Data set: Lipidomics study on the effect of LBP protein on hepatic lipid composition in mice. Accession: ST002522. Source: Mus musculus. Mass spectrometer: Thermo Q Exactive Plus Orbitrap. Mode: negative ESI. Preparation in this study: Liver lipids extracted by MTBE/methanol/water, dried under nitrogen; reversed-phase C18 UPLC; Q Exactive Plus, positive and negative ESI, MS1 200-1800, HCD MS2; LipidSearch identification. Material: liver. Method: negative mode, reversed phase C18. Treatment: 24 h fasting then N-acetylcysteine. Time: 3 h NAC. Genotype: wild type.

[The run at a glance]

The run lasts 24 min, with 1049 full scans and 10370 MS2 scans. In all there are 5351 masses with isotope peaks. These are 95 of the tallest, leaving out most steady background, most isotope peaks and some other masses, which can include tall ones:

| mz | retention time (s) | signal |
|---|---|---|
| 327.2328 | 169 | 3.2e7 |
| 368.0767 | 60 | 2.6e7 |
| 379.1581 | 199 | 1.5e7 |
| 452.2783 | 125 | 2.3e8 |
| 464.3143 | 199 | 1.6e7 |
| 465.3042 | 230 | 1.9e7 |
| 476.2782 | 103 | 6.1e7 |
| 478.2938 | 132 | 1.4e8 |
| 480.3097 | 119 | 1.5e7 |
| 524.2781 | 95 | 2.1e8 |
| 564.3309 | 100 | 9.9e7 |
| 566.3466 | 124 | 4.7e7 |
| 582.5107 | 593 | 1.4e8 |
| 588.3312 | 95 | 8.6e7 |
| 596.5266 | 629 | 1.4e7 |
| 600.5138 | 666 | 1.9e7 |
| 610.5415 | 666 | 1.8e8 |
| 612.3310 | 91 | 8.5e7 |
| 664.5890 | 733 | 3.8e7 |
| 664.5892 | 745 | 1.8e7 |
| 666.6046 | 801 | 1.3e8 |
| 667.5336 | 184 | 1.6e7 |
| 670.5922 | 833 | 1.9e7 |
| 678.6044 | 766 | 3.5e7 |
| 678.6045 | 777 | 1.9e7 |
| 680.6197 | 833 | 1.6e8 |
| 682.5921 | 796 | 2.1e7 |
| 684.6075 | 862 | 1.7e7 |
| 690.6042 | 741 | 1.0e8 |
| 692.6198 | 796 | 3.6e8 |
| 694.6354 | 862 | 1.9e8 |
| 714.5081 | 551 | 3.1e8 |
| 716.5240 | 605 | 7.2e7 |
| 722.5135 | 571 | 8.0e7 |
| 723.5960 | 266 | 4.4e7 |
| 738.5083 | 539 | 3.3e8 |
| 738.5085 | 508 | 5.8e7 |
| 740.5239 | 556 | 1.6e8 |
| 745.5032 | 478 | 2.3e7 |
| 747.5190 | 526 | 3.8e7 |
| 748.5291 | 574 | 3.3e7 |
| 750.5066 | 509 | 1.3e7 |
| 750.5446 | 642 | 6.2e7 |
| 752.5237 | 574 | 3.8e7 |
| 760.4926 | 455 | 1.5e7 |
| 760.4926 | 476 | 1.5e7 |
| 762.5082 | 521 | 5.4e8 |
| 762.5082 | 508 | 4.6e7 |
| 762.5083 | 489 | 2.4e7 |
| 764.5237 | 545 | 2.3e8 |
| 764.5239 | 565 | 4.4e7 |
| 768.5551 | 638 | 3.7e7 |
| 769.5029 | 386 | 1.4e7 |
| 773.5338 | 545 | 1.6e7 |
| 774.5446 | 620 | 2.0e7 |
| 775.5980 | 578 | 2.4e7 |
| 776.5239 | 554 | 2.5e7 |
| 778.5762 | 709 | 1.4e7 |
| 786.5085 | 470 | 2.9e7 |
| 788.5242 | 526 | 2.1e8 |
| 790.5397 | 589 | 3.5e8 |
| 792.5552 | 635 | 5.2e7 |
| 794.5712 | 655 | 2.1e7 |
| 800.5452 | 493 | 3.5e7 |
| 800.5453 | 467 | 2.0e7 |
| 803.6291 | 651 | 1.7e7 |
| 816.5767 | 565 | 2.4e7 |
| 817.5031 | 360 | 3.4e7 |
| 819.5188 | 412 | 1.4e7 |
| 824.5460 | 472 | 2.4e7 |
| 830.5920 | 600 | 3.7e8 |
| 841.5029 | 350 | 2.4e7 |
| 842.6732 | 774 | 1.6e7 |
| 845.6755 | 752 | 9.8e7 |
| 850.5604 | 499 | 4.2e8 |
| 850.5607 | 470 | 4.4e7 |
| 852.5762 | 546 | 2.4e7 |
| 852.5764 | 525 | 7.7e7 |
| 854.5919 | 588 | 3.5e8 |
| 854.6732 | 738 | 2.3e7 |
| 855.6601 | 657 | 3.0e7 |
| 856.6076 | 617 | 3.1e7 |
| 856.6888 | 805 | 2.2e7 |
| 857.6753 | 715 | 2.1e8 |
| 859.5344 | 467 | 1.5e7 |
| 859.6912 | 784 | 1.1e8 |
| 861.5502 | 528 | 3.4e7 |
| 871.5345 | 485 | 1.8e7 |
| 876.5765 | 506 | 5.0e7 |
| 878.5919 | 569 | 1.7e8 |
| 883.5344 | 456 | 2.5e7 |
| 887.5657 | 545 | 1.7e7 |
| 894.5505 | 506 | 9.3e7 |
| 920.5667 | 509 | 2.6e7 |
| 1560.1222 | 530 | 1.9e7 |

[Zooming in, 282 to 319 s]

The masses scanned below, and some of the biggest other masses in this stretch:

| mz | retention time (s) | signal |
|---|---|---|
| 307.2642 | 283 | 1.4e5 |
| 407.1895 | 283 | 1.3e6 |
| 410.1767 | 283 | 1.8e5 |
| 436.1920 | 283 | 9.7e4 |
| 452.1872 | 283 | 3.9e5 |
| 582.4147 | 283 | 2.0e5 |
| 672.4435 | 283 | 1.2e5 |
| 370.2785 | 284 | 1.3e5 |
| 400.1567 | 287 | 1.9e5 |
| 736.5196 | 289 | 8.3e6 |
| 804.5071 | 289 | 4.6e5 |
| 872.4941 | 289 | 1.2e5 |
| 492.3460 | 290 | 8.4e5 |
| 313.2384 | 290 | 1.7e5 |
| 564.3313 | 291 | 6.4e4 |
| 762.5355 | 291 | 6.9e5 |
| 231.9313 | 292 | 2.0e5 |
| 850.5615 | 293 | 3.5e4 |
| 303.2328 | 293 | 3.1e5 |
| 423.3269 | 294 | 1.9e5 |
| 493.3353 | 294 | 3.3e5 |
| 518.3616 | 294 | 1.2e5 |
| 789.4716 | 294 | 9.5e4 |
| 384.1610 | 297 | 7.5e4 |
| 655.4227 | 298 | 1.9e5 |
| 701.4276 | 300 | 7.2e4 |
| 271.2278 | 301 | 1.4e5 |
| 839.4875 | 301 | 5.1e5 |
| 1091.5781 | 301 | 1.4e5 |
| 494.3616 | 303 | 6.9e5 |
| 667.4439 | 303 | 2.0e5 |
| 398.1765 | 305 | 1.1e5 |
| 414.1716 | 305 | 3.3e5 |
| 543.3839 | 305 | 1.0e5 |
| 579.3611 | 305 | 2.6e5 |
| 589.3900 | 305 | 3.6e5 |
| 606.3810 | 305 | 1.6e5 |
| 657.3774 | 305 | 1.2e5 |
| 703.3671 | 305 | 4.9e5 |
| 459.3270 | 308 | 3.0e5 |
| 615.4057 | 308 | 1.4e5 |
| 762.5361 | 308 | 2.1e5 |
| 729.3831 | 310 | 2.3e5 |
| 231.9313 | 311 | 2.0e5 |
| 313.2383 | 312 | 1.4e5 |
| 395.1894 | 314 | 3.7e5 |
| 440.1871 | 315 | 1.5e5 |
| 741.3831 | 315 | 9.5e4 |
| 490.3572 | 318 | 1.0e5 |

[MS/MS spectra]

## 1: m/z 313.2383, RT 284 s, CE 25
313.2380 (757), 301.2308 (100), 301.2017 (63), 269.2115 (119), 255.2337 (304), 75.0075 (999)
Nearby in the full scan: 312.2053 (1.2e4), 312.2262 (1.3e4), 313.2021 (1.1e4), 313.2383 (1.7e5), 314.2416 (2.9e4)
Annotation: Ion C18H33O4-, likely [M-H]- of C18H34O4; structure open.

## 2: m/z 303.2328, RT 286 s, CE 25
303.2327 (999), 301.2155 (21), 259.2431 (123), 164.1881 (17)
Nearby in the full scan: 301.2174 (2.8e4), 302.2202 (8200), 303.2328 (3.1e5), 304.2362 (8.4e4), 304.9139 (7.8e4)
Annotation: Ion C20H31O2-, likely [M-H]- of C20H32O2; structure open.
Peaks: m/z 259.2431 C19H31- loss of CO2 | m/z 303.2327 C20H31O2- (precursor)

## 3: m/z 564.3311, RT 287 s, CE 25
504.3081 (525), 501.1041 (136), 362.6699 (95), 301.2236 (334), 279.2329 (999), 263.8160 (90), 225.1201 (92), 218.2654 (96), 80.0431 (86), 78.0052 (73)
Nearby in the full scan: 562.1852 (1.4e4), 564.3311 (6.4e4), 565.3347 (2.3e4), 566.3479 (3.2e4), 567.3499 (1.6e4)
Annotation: Fragments are those of a lysophosphatidylcholine. Mass fits LPC 18:2, C26H50NO7P, as [M+HCOO]-.
Peaks: m/z 279.2329 C18H31O2- | m/z 504.3081 C25H47NO7P- loss of C2H4O2

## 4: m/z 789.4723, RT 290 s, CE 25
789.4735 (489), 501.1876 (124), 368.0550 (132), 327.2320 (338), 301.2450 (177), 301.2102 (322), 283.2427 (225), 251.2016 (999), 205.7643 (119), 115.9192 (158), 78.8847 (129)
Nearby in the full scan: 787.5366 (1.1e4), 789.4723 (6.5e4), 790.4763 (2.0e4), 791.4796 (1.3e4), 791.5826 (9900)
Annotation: Ion C44H70O10P-, likely [M-H]- of C44H71O10P; structure open.
Peaks: m/z 251.2016 C16H27O2- | m/z 283.2427 C21H31- | m/z 327.2320 C22H31O2- | m/z 789.4735 C44H70O10P- (precursor)

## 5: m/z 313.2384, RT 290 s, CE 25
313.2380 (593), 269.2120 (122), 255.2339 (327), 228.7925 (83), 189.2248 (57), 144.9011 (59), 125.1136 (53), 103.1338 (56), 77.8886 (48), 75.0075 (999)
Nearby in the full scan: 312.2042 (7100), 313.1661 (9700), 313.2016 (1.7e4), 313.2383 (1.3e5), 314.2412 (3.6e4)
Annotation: Ion C18H33O4-, likely [M-H]- of C18H34O4; structure open.

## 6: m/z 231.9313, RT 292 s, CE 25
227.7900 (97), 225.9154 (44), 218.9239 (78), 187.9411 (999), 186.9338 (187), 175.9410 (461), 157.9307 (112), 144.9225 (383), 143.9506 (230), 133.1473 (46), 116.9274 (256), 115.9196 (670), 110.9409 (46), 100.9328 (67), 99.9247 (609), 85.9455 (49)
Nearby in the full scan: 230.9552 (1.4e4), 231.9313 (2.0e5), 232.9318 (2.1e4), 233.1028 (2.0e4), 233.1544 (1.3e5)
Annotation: Likely inorganic or metal-containing ion.

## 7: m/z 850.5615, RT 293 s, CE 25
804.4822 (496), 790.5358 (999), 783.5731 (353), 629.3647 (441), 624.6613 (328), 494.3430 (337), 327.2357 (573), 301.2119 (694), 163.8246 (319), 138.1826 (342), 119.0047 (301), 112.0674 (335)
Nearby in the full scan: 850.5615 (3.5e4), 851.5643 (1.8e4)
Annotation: Tentative composition C47H81NO10P-.

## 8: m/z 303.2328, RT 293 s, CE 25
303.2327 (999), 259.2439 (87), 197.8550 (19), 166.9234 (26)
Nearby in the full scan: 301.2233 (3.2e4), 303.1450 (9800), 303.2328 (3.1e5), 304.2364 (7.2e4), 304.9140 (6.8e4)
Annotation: Ion C20H31O2-, likely [M-H]- of C20H32O2; structure open.
Peaks: m/z 259.2439 C19H31- loss of CO2 | m/z 303.2327 C20H31O2- (precursor)

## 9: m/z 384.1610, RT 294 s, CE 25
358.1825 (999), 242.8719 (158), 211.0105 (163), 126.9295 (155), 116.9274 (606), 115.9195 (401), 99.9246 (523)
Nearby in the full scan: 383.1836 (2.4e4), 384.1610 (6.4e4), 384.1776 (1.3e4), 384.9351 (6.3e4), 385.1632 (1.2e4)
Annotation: Probably not a sample metabolite as such: iron adduct ion, FeC18H32O5-.

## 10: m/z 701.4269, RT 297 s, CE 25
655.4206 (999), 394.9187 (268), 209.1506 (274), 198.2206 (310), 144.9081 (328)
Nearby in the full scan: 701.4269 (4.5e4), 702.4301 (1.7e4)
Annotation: Tentative composition C40H61O10-. This scan alone may not settle the call. Some main peaks are unassigned, so the spectrum may be mixed.

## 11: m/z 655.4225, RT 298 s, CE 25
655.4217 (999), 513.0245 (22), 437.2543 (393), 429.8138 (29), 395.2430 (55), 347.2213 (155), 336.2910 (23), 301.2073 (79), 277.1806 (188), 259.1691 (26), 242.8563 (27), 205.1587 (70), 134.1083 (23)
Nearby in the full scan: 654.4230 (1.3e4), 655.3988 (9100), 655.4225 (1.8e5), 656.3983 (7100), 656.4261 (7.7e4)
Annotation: Tentatively CC(C)(C)c1cc(CCC(=O)OCC(CO)(CO)COC(=O)CCc2cc(C(C)(C)C)c(O)c(C(C)(C)C)c2)cc(C(C)(C)C)c1O or a related isomer (C39H60O8, [M-H]-). Likely class: Benzene and substituted derivatives.
Candidates for C39H60O8 [M-H]-, with the chance of each: 0.37 CC(C)(C)c1cc(CCC(=O)OCC(CO)(CO)COC(=O)CCc2cc(C(C)(C)C)c(O)c(C(C)(C)C)c2)cc(C(C)(C)C)c1O | 0.63 none of these
Peaks: m/z 205.1587 C14H21O- | m/z 277.1806 C17H25O3- | m/z 395.2430 C22H35O6- | m/z 437.2543 C24H37O7- | m/z 655.4217 C39H59O8- (precursor)

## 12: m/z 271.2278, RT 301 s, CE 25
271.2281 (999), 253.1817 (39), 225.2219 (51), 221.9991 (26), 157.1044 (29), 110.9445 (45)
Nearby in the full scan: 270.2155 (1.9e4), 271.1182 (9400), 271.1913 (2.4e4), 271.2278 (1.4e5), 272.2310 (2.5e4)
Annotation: Tentative composition C16H31O3-.

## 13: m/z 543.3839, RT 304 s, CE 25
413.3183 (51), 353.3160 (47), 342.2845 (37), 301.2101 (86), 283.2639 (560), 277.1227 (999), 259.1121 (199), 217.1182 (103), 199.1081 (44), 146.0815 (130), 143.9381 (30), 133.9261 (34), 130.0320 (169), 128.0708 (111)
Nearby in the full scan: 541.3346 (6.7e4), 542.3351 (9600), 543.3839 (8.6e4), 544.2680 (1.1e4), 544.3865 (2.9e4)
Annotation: Ion C29H55N2O5S-, likely [M-H]- of C29H56N2O5S; structure open.
Candidates for C29H56N2O5S [M-H]-, with the chance of each: 0.17 CCCCCCCCCCCCCCCCCC(=O)SCCNC(=O)CCNC(=O)C(O)C(C)(C)CO (in silico) | 0.83 none of these
Peaks: m/z 128.0708 C6H10NO2- | m/z 146.0815 C6H12NO3- | m/z 199.1081 C9H15N2O3- | m/z 217.1182 C9H17N2O4- | m/z 283.2639 C18H35O2- | m/z 353.3160 C21H41N2O2- loss of C8H14O3S

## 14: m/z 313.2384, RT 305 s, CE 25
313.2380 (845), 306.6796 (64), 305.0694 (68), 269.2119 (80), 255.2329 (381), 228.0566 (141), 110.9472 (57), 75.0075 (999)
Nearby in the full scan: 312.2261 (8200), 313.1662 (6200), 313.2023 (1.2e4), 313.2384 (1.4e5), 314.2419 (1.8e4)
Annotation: Ion C18H33O4-, likely [M-H]- of C18H34O4; structure open.

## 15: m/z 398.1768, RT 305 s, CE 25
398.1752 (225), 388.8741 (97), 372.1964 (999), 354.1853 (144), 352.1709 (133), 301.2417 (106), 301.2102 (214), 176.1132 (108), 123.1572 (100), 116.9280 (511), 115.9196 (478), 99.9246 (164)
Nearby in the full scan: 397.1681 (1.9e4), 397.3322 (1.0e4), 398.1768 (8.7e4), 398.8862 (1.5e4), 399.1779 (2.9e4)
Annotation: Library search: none. No formula scored well. Neutral losses: CO2 to 354.1853, CH2O2 to 352.1709.

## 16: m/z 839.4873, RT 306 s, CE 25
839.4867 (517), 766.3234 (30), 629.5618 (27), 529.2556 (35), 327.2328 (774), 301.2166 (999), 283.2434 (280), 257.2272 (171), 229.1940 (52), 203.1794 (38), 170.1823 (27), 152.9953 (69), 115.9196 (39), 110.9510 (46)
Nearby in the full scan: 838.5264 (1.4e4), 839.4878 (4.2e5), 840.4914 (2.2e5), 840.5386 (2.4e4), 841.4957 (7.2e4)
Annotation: phosphatidylglycerol (or its isomer BMP); PG 20:5_22:6; C48H73O10P; [M-H]-.
Peaks: m/z 152.9953 C3H6O5P- | m/z 257.2272 C19H29- | m/z 283.2434 C21H31- | m/z 301.2166 C20H29O2- | m/z 327.2328 C22H31O2- | m/z 839.4867 C48H72O10P- (precursor)

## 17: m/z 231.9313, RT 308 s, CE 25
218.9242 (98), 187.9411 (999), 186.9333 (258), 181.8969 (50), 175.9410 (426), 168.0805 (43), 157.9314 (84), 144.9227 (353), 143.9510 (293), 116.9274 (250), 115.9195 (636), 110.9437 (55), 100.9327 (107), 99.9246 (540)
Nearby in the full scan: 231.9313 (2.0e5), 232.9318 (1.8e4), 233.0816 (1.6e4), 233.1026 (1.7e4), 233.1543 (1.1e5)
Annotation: Likely inorganic or metal-containing ion.

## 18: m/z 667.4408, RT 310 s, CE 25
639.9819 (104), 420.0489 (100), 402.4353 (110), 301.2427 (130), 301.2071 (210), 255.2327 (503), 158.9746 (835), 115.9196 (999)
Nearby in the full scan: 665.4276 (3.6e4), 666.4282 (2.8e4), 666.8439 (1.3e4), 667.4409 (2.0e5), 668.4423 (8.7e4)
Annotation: Tentative composition C37H63O10-. This scan alone may not settle the call. Some main peaks are unassigned, so the spectrum may be mixed.

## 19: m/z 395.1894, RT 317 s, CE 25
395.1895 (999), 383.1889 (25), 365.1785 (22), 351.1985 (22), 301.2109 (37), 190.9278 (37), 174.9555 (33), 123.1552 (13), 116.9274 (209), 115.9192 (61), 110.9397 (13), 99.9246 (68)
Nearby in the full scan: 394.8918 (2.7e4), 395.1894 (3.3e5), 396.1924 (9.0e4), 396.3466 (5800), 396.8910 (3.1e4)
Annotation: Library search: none. No formula scored well. Neutral losses: CH2O to 365.1785, CO2 to 351.1985.

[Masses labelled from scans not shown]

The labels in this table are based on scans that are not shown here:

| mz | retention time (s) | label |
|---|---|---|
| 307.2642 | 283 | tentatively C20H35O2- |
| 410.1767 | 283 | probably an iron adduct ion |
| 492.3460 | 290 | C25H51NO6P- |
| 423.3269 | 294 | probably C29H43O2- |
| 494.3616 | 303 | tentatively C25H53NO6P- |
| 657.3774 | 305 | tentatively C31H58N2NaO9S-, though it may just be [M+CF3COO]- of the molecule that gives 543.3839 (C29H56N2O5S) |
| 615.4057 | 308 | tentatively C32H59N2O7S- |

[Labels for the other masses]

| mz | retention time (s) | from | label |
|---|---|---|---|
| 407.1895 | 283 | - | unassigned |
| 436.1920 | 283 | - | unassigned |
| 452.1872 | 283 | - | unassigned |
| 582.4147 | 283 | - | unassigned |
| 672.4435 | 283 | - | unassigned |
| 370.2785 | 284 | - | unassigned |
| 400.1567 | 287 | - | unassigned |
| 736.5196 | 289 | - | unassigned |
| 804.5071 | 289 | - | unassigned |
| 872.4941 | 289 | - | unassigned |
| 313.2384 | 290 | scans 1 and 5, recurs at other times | probably C18H34O4 [M-H]- (perhaps background, or a peak's tail) |
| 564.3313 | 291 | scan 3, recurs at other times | LPC 18:2, C26H50NO7P [M+HCOO]- (perhaps background, or a peak's tail) |
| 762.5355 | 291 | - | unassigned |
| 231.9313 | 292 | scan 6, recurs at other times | probably an inorganic or metal-containing ion (perhaps background, or a peak's tail) |
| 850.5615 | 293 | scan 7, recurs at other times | tentatively C47H81NO10P- (perhaps background, or a peak's tail) |
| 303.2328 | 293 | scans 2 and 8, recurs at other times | probably C20H32O2 [M-H]- (perhaps background, or a peak's tail) |
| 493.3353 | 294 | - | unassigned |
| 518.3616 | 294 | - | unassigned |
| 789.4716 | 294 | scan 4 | probably C44H71O10P [M-H]- |
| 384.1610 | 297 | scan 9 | probably an iron adduct ion |
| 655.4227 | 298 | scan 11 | tentatively CC(C)(C)c1cc(CCC(=O)OCC(CO)(CO)COC(=O)CCc2cc(C(C)(C)C)c(O)c(C(C)(C)C)c2)cc(C(C)(C)C)c1O or an isomer, C39H60O8 [M-H]-, usually a lab contaminant |
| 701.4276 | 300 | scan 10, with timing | probably [M+HCOO]- of the molecule that gives 655.4227 (C39H60O8), usually a lab contaminant |
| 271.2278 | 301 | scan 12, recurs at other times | tentatively C16H31O3- (perhaps background, or a peak's tail) |
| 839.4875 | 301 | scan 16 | PG 20:5_22:6 or its isomer BMP, C48H73O10P [M-H]- |
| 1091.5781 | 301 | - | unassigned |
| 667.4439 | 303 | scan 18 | tentatively C37H63O10- (the spectrum may be mixed) |
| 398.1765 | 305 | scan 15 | unassigned |
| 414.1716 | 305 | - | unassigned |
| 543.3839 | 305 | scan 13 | probably C29H56N2O5S [M-H]- |
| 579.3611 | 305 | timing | probably [M+Cl]- of the molecule that gives 543.3839 (C29H56N2O5S) |
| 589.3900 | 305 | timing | probably [M+HCOO]- of the molecule that gives 543.3839 (C29H56N2O5S) |
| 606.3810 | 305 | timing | probably [M+NO3]- of the molecule that gives 543.3839 (C29H56N2O5S) |
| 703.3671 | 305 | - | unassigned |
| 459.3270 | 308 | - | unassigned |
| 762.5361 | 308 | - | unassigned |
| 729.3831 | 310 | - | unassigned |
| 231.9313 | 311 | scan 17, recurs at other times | probably an inorganic or metal-containing ion (perhaps background, or a peak's tail) |
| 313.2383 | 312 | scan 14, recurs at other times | probably C18H34O4 [M-H]- (perhaps background, or a peak's tail) |
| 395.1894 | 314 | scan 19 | unassigned |
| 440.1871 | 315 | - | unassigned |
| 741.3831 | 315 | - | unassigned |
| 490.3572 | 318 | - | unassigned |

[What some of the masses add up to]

- At 298 s, 2 masses probably come from one molecule, tentatively CC(C)(C)c1cc(CCC(=O)OCC(CO)(CO)COC(=O)CCc2cc(C(C)(C)C)c(O)c(C(C)(C)C)c2)cc(C(C)(C)C)c1O or an isomer (C39H60O8), usually a lab contaminant: 655.4227 [M-H]- and 701.4276 [M+HCOO]-.
- At 305 s, 4 masses probably come from one molecule, C29H56N2O5S: 543.3839 [M-H]-, 589.3900 [M+HCOO]-, 579.3611 [M+Cl]- and 606.3810 [M+NO3]-.